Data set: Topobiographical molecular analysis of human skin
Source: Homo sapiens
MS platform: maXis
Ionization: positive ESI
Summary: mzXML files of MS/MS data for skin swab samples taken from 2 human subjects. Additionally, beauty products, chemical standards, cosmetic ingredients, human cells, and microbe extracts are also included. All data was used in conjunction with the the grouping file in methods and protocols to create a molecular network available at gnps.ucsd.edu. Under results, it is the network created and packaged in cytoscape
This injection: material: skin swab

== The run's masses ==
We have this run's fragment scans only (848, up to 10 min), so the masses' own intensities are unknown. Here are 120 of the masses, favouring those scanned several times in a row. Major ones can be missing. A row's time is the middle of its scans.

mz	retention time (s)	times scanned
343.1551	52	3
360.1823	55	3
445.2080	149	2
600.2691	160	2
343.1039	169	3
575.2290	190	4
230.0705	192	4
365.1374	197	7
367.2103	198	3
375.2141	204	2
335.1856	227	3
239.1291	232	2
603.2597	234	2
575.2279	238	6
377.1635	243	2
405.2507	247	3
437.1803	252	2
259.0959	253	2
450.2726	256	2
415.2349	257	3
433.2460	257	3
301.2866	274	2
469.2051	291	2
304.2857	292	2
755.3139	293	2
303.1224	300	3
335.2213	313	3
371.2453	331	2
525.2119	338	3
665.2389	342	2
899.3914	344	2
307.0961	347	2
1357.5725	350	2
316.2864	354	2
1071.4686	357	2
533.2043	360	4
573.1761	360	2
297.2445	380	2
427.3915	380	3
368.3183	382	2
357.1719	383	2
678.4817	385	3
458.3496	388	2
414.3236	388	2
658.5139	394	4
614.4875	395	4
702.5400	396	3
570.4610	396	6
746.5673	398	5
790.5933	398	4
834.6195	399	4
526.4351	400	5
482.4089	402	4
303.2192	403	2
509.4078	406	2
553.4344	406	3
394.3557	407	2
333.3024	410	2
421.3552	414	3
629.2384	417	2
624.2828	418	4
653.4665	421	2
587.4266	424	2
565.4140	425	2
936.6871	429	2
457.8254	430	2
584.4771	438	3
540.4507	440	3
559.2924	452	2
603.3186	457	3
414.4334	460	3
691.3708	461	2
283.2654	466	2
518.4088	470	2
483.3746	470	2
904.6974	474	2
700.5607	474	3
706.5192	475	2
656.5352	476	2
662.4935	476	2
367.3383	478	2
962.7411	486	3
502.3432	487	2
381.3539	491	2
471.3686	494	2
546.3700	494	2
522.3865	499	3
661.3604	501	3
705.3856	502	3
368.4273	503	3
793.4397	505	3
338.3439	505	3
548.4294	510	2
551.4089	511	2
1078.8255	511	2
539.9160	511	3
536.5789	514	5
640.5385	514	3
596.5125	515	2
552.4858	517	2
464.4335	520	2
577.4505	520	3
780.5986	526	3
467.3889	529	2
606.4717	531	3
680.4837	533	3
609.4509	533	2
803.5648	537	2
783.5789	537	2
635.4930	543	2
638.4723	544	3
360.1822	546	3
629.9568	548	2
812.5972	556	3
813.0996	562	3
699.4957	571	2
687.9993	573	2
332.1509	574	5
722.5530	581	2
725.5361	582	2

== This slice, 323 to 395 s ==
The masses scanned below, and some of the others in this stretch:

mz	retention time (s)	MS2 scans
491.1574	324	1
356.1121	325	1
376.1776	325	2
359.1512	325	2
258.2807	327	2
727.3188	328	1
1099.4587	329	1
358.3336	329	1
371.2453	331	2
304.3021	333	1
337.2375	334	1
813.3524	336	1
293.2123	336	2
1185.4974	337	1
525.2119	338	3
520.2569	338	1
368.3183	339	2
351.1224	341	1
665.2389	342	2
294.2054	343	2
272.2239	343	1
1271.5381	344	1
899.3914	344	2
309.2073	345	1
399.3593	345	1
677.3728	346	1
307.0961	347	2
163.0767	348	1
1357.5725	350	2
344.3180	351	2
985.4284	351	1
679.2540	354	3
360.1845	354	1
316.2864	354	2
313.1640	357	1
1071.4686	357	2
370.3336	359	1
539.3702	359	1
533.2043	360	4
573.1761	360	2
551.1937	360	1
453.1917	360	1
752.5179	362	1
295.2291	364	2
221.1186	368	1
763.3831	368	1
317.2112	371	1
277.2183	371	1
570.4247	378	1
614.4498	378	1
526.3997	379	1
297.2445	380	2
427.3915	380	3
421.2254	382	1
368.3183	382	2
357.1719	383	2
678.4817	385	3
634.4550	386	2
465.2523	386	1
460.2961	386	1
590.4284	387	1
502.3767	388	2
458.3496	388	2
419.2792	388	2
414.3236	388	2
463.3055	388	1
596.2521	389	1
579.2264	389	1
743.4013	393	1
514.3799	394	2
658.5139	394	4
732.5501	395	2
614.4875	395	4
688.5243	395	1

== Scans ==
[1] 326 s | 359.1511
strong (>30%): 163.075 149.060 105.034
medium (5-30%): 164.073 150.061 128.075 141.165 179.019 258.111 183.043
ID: Ion C20H23O6+, likely [M+H]+ of C20H22O6; structure open. This scan alone may not settle the call.
Assigned peaks: 183.043 C12H7O2+; 163.075 C10H11O2+; 149.060 C9H9O2+; 105.034 C7H5O+
Chance of each structure for C20H22O6 [M+H]+: 17% Triethylene glycol dibenzoate, O=C(OCCOCCOCCOC(=O)c1ccccc1)c1ccccc1; 83% other

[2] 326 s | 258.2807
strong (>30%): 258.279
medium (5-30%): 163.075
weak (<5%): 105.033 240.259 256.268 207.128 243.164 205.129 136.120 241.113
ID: Best ion formula, uncertain: C16H36NO+. This scan alone may not settle the call.

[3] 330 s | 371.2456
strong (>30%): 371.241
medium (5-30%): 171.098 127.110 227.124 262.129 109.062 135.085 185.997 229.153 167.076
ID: Best ion formula, uncertain: C20H35O6+. This scan alone may not settle the call.

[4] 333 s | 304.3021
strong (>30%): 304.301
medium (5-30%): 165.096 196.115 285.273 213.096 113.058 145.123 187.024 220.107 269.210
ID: Best ion formula, uncertain: C21H38N+. This scan alone may not settle the call.

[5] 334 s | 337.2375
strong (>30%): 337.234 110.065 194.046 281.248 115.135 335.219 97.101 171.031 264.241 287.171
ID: Best ion formula, uncertain: C18H34NaO4+. Another ion of the same compound would help confirm this.

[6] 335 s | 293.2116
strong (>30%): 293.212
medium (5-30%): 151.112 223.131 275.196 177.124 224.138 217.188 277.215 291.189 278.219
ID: Best ion formula, uncertain: C18H29O3+.

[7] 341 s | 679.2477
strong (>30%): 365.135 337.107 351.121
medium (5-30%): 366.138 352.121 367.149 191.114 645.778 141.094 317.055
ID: Tentatively 2-(2-benzoyloxyethoxy)ethyl 4-methylbenzoate, Cc1ccc(C(=O)OCCOCCOC(=O)c2ccccc2)cc1 (C19H20O5, [2M+Na]+). Class: Benzene and substituted derivatives. Another ion of the same compound would help confirm this.

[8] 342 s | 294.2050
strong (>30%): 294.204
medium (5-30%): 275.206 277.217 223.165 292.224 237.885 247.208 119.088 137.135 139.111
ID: The ion is C15H29NNaO3+. Another ion of the same compound would help confirm this.

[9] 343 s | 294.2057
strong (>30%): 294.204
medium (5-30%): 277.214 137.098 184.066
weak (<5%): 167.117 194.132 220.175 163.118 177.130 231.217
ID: The ion is C15H29NNaO3+. Another ion of the same compound would help confirm this.

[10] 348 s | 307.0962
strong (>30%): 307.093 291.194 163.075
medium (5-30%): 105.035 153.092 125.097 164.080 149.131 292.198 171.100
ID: Best ion formula, uncertain: C17H16NaO4+. Another ion of the same compound would help confirm this.

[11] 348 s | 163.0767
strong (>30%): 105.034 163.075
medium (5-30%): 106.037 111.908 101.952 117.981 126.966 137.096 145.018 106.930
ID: Best ion formula, uncertain: C10H11O2+.
Assigned peaks: 163.075 C10H11O2+ (precursor); 105.034 C7H5O+ (C3H6O lost)
Chance of each structure for C10H10O2 [M+H]+: 32% Allyl benzoate, C=CCOC(=O)c1ccccc1; 5% Benzoylacetone, CC(=O)CC(=O)c1ccccc1; 63% other

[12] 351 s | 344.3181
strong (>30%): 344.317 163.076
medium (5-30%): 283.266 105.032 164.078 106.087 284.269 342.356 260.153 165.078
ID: Best ion formula, uncertain: C20H42NO3+.

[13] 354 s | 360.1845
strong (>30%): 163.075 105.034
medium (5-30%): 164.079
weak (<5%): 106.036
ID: Likely Di(propylene glycol) dibenzoate, CC(COCC(C)OC(=O)c1ccccc1)OC(=O)c1ccccc1 or a close isomer (C20H22O5, [M+NH4]+). Class: Benzene and substituted derivatives.
Assigned peaks: 163.075 C10H11O2+; 105.034 C7H5O+
Chance of each structure for C20H22O5 [M+NH4]+: 31% Di(propylene glycol) dibenzoate, CC(COCC(C)OC(=O)c1ccccc1)OC(=O)c1ccccc1; 14% 2-(2-benzoyloxypropoxy)propyl benzoate, CC(COC(=O)c1ccccc1)OCC(C)OC(=O)c1ccccc1; 6% 2-(1-benzoyloxypropan-2-yloxy)propyl benzoate, CC(COC(=O)c1ccccc1)OC(C)COC(=O)c1ccccc1; 4% 3-(3-benzoyloxypropoxy)propyl benzoate, O=C(OCCCOCCCOC(=O)c1ccccc1)c1ccccc1; 45% other

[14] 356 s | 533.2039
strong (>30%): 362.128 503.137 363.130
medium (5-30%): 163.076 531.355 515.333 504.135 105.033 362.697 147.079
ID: [M+H]+ of C26H25FN8O4, probably C#CCN(Cc1cc2c(=O)[nH]c(C)nc2cc1C)c1ccc(C(=O)NC(CCc2nn[nH]n2)C(=O)O)c(F)c1.
Chance of each structure for C26H25FN8O4 [M+H]+: 83% C#CCN(Cc1cc2c(=O)[nH]c(C)nc2cc1C)c1ccc(C(=O)NC(CCc2nn[nH]n2)C(=O)O)c(F)c1; 17% other

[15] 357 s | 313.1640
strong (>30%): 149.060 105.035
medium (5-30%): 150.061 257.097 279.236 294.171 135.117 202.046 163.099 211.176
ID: Best ion formula, uncertain: C17H21N4O2+. This scan alone may not settle the call.

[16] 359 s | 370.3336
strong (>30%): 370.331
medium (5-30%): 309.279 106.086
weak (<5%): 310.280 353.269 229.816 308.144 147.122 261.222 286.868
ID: Best ion formula, uncertain: C22H44NO3+. This scan alone may not settle the call.

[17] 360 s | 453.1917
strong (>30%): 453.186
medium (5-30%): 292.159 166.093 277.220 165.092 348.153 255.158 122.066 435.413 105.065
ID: Best ion formula, uncertain: C24H30NaO7+. Another ion of the same compound would help confirm this.

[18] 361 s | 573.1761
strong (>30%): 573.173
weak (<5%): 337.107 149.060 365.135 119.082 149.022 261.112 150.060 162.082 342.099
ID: The ion is C30H30NaO10+. Another ion of the same compound would help confirm this.

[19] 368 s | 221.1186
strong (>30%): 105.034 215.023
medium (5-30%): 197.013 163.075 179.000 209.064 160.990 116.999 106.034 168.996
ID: Ion C13H17O3+, likely [M+H]+ of C13H16O3; structure open. Some main peaks are unassigned, so the spectrum may be mixed.

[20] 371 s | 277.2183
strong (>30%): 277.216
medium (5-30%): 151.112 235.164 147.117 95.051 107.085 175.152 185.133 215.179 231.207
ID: Best ion formula, uncertain: C18H29O2+.
Assigned peaks: 277.216 C18H29O2+ (precursor); 231.207 C17H27+ (CH2O2 lost); 215.179 C16H23+ (C2H6O2 lost); 151.112 C10H15O+; 147.117 C11H15+; 107.085 C8H11+; 95.051 C6H7O+

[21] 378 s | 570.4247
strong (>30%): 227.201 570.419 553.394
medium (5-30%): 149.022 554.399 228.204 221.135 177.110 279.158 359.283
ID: Tentatively CCCCCCCCCCCC(=O)OCCOCCOCCOCCOCCOCCOCCOCCO or a related isomer (C28H56O10, [M+NH4]+). This scan alone may not settle the call.
Assigned peaks: 570.419 C28H60NO10+ (precursor); 553.394 C28H57O10+ (NH3 lost); 279.158 C16H23O4+; 227.201 C14H27O2+; 221.135 C10H21O5+; 177.110 C8H17O4+; 149.022 C8H5O3+

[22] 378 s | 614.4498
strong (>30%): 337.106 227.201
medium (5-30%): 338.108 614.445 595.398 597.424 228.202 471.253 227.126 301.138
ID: Best ion formula, uncertain: C30H64NO11+.

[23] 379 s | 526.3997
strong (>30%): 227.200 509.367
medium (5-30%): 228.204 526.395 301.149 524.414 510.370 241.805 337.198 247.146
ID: Tentatively CCCCCCCCCCCC(=O)OCCOCCOCCOCCOCCOCCOCCO or a related isomer (C26H52O9, [M+NH4]+). This scan alone may not settle the call.
Assigned peaks: 526.395 C26H56NO9+ (precursor); 509.367 C26H53O9+ (NH3 lost); 301.149 C11H25O9+; 247.146 C19H19+; 227.200 C14H27O2+

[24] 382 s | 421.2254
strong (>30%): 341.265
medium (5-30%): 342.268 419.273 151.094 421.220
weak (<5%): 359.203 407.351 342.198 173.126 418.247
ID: Tentatively 2-[2-(2-dodecoxyethoxy)ethoxy]ethyl hydrogen sulfate, CCCCCCCCCCCCOCCOCCOCCOS(=O)(=O)O or a related isomer (C18H38O7S, [M+Na]+). Class: Organic sulfuric acids and derivatives.
Assigned peaks: 421.220 C18H38NaO7S+ (precursor); 359.203 C16H32NaO7+ (C2H6S lost); 341.265 C18H38NaO4+ (SO3 lost); 151.094 C6H15O4+

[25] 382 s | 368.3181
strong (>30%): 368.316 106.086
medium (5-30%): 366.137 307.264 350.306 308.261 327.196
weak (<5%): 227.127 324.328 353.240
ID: A weak lead: FA 18:2 amide of diethanolamine, C22H41NO3, [M+H]+.
Assigned peaks: 368.316 C22H42NO3+ (precursor); 350.306 C22H40NO2+ (H2O lost); 307.264 C20H35O2+ (C2H7NO lost); 106.086 C4H12NO2+

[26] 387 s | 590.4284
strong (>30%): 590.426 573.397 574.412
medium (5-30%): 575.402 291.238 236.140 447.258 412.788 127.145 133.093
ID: The ion is C31H60NO9+. This scan alone may not settle the call.

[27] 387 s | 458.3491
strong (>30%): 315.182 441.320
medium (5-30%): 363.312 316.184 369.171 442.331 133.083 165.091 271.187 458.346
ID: The ion is C25H48NO6+. This scan alone may not settle the call.
Assigned peaks: 458.346 C25H48NO6+ (precursor); 441.320 C25H45O6+ (NH3 lost); 315.182 C16H27O6+; 271.187 C15H27O4+; 165.091 C10H13O2+

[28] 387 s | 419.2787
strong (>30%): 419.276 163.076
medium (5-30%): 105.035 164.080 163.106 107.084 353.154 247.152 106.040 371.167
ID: Best ion formula, uncertain: C23H40NaO5+. Another ion of the same compound would help confirm this.

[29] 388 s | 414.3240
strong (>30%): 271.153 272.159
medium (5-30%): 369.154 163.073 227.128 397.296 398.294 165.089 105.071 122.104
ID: Ion C23H44NO5+, likely [M+NH4]+ of C23H40O5; structure open. This scan alone may not settle the call.
Assigned peaks: 397.296 C23H41O5+ (NH3 lost); 271.153 C14H23O5+; 227.128 C12H19O4+; 165.089 C10H13O2+; 163.073 C10H11O2+; 105.071 C8H9+
Chance of each structure for C23H40O5 [M+NH4]+: 39% CCCCCCC(C)(C)c1ccc(OCCOCCOCCOCCO)cc1; 9% nonoxynol 4, CCCCCCCCCc1ccc(OCCOCCOCCOCCO)cc1; 52% other

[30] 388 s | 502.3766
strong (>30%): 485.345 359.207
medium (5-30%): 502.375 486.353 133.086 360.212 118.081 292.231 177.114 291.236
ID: Ion C27H52NO7+, likely [M+NH4]+ of C27H48O7; structure open. This scan alone may not settle the call.
Assigned peaks: 502.375 C27H52NO7+ (precursor); 485.345 C27H49O7+ (NH3 lost); 359.207 C18H31O7+
Chance of each structure for C27H48O7 [M+NH4]+: 13% CCCCCCC(C)(C)c1ccc(OCCOCCOCCOCCOCCOCCO)cc1; 3% CCCCCCCCCc1ccc(OCCOCCOCCOCCOCCOCCO)cc1; 84% other

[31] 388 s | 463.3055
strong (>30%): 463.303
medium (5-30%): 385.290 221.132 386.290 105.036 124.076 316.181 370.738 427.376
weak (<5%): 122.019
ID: Best ion formula, uncertain: C25H44NaO6+. Another ion of the same compound would help confirm this.

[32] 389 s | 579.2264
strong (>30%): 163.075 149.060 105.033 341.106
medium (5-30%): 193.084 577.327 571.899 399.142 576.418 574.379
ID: Best ion formula, uncertain: C32H35O10+. This scan alone may not settle the call.
Assigned peaks: 399.142 C22H23O7+; 193.084 C11H13O3+; 163.075 C10H11O2+; 149.060 C9H9O2+; 105.033 C7H5O+

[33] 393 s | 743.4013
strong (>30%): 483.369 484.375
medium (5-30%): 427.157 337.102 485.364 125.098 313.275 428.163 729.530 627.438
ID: A weak lead: PI 25:1;O2, C34H63O15P, [M+H]+.
Assigned peaks: 485.364 C31H49O4+; 427.157 C13H32O13P+; 313.275 C19H37O3+

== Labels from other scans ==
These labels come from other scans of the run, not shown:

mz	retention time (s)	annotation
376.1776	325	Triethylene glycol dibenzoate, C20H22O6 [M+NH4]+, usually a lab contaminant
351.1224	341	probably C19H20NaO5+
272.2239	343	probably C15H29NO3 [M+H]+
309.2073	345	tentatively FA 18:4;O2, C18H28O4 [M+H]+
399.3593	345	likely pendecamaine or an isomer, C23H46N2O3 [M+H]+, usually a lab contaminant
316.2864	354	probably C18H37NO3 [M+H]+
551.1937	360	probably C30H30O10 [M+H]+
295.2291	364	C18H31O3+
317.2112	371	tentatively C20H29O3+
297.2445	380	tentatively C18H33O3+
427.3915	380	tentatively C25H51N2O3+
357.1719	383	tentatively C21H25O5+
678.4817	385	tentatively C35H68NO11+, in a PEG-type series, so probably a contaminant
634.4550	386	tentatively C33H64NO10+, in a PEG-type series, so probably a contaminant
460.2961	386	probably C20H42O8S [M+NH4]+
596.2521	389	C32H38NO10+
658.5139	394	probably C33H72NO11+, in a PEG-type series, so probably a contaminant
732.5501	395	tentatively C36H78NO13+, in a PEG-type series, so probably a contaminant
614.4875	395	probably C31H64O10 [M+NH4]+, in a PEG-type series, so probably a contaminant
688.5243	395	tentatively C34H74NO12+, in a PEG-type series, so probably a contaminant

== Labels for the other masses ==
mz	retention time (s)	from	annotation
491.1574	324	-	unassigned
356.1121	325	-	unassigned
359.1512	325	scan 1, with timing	probably [M+H]+ of the molecule that gives 376.1776 (Triethylene glycol dibenzoate), usually a lab contaminant
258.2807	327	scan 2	tentatively C16H36NO+
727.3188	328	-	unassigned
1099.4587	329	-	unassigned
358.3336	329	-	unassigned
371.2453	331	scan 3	tentatively C20H35O6+
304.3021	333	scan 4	tentatively C21H38N+
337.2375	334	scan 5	tentatively C18H34NaO4+
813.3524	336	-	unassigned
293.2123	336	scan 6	tentatively C18H29O3+
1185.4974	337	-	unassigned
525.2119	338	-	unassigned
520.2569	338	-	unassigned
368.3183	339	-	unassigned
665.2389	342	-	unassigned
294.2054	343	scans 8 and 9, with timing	probably [M+Na]+ of the molecule that gives 272.2239 (C15H29NO3)
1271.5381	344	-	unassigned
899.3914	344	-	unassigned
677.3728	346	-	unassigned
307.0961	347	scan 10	tentatively C17H16NaO4+
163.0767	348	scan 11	tentatively C10H11O2+
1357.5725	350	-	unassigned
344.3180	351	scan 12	tentatively C20H42NO3+
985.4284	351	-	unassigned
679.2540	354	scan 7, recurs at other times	tentatively 2-(2-benzoyloxyethoxy)ethyl 4-methylbenzoate, C19H20O5 [2M+Na]+, usually a lab contaminant (perhaps background, or a peak's tail)
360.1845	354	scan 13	likely Di(propylene glycol) dibenzoate or an isomer, C20H22O5 [M+NH4]+, usually a lab contaminant
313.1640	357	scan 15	tentatively C17H21N4O2+
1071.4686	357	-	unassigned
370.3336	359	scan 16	tentatively C22H44NO3+
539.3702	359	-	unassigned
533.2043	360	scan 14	likely C#CCN(Cc1cc2c(=O)[nH]c(C)nc2cc1C)c1ccc(C(=O)NC(CCc2nn[nH]n2)C(=O)O)c(F)c1, C26H25FN8O4 [M+H]+
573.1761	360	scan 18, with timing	probably [M+Na]+ of the molecule that gives 551.1937 (C30H30O10)
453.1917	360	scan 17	tentatively C24H30NaO7+
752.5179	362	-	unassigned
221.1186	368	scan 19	probably C13H16O3 [M+H]+ (the spectrum may be mixed)
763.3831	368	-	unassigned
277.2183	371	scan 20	tentatively C18H29O2+
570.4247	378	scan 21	tentatively CCCCCCCCCCCC(=O)OCCOCCOCCOCCOCCOCCOCCOCCO or an isomer, C28H56O10 [M+NH4]+, usually a lab contaminant
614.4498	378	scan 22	tentatively C30H64NO11+
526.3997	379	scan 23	tentatively CCCCCCCCCCCC(=O)OCCOCCOCCOCCOCCOCCOCCO or an isomer, C26H52O9 [M+NH4]+, usually a lab contaminant
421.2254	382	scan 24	tentatively 2-[2-(2-dodecoxyethoxy)ethoxy]ethyl hydrogen sulfate or an isomer, C18H38O7S [M+Na]+, usually a lab contaminant
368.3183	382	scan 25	tentatively FA 18:2 amide of diethanolamine, C22H41NO3 [M+H]+, usually a lab contaminant
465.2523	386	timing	probably [M+Na]+ of the molecule that gives 460.2961 (C20H42O8S)
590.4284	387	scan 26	probably C31H60NO9+, in a PEG-type series, so probably a contaminant
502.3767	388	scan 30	probably C27H48O7 [M+NH4]+, in a PEG-type series, so probably a contaminant
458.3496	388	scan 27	probably C25H48NO6+, in a PEG-type series, so probably a contaminant
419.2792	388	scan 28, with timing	probably [M+Na]+ of the molecule that gives 414.3236 (C23H40O5), in a PEG-type series, so probably a contaminant
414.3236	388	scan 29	probably C23H40O5 [M+NH4]+, in a PEG-type series, so probably a contaminant
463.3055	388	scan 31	tentatively C25H44NaO6+
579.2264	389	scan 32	tentatively C32H35O10+
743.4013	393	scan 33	tentatively PI 25:1;O2, C34H63O15P [M+H]+
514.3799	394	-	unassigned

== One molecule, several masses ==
- At 325 s, 2 masses probably come from one molecule, Triethylene glycol dibenzoate (C20H22O6), usually a lab contaminant: 376.1776 [M+NH4]+ and 359.1512 [M+H]+.
- At 343 s, 2 masses probably come from one molecule, C15H29NO3: 272.2239 [M+H]+ and 294.2054 [M+Na]+.
- At 360 s, 2 masses probably come from one molecule, C30H30O10: 551.1937 [M+H]+ and 573.1761 [M+Na]+.
- At 386 s, 2 masses probably come from one molecule, C20H42O8S: 460.2961 [M+NH4]+ and 465.2523 [M+Na]+.
- At 388 s, 2 masses probably come from one molecule, C23H40O5, in a PEG-type series, so probably a contaminant: 414.3236 [M+NH4]+ and 419.2792 [M+Na]+.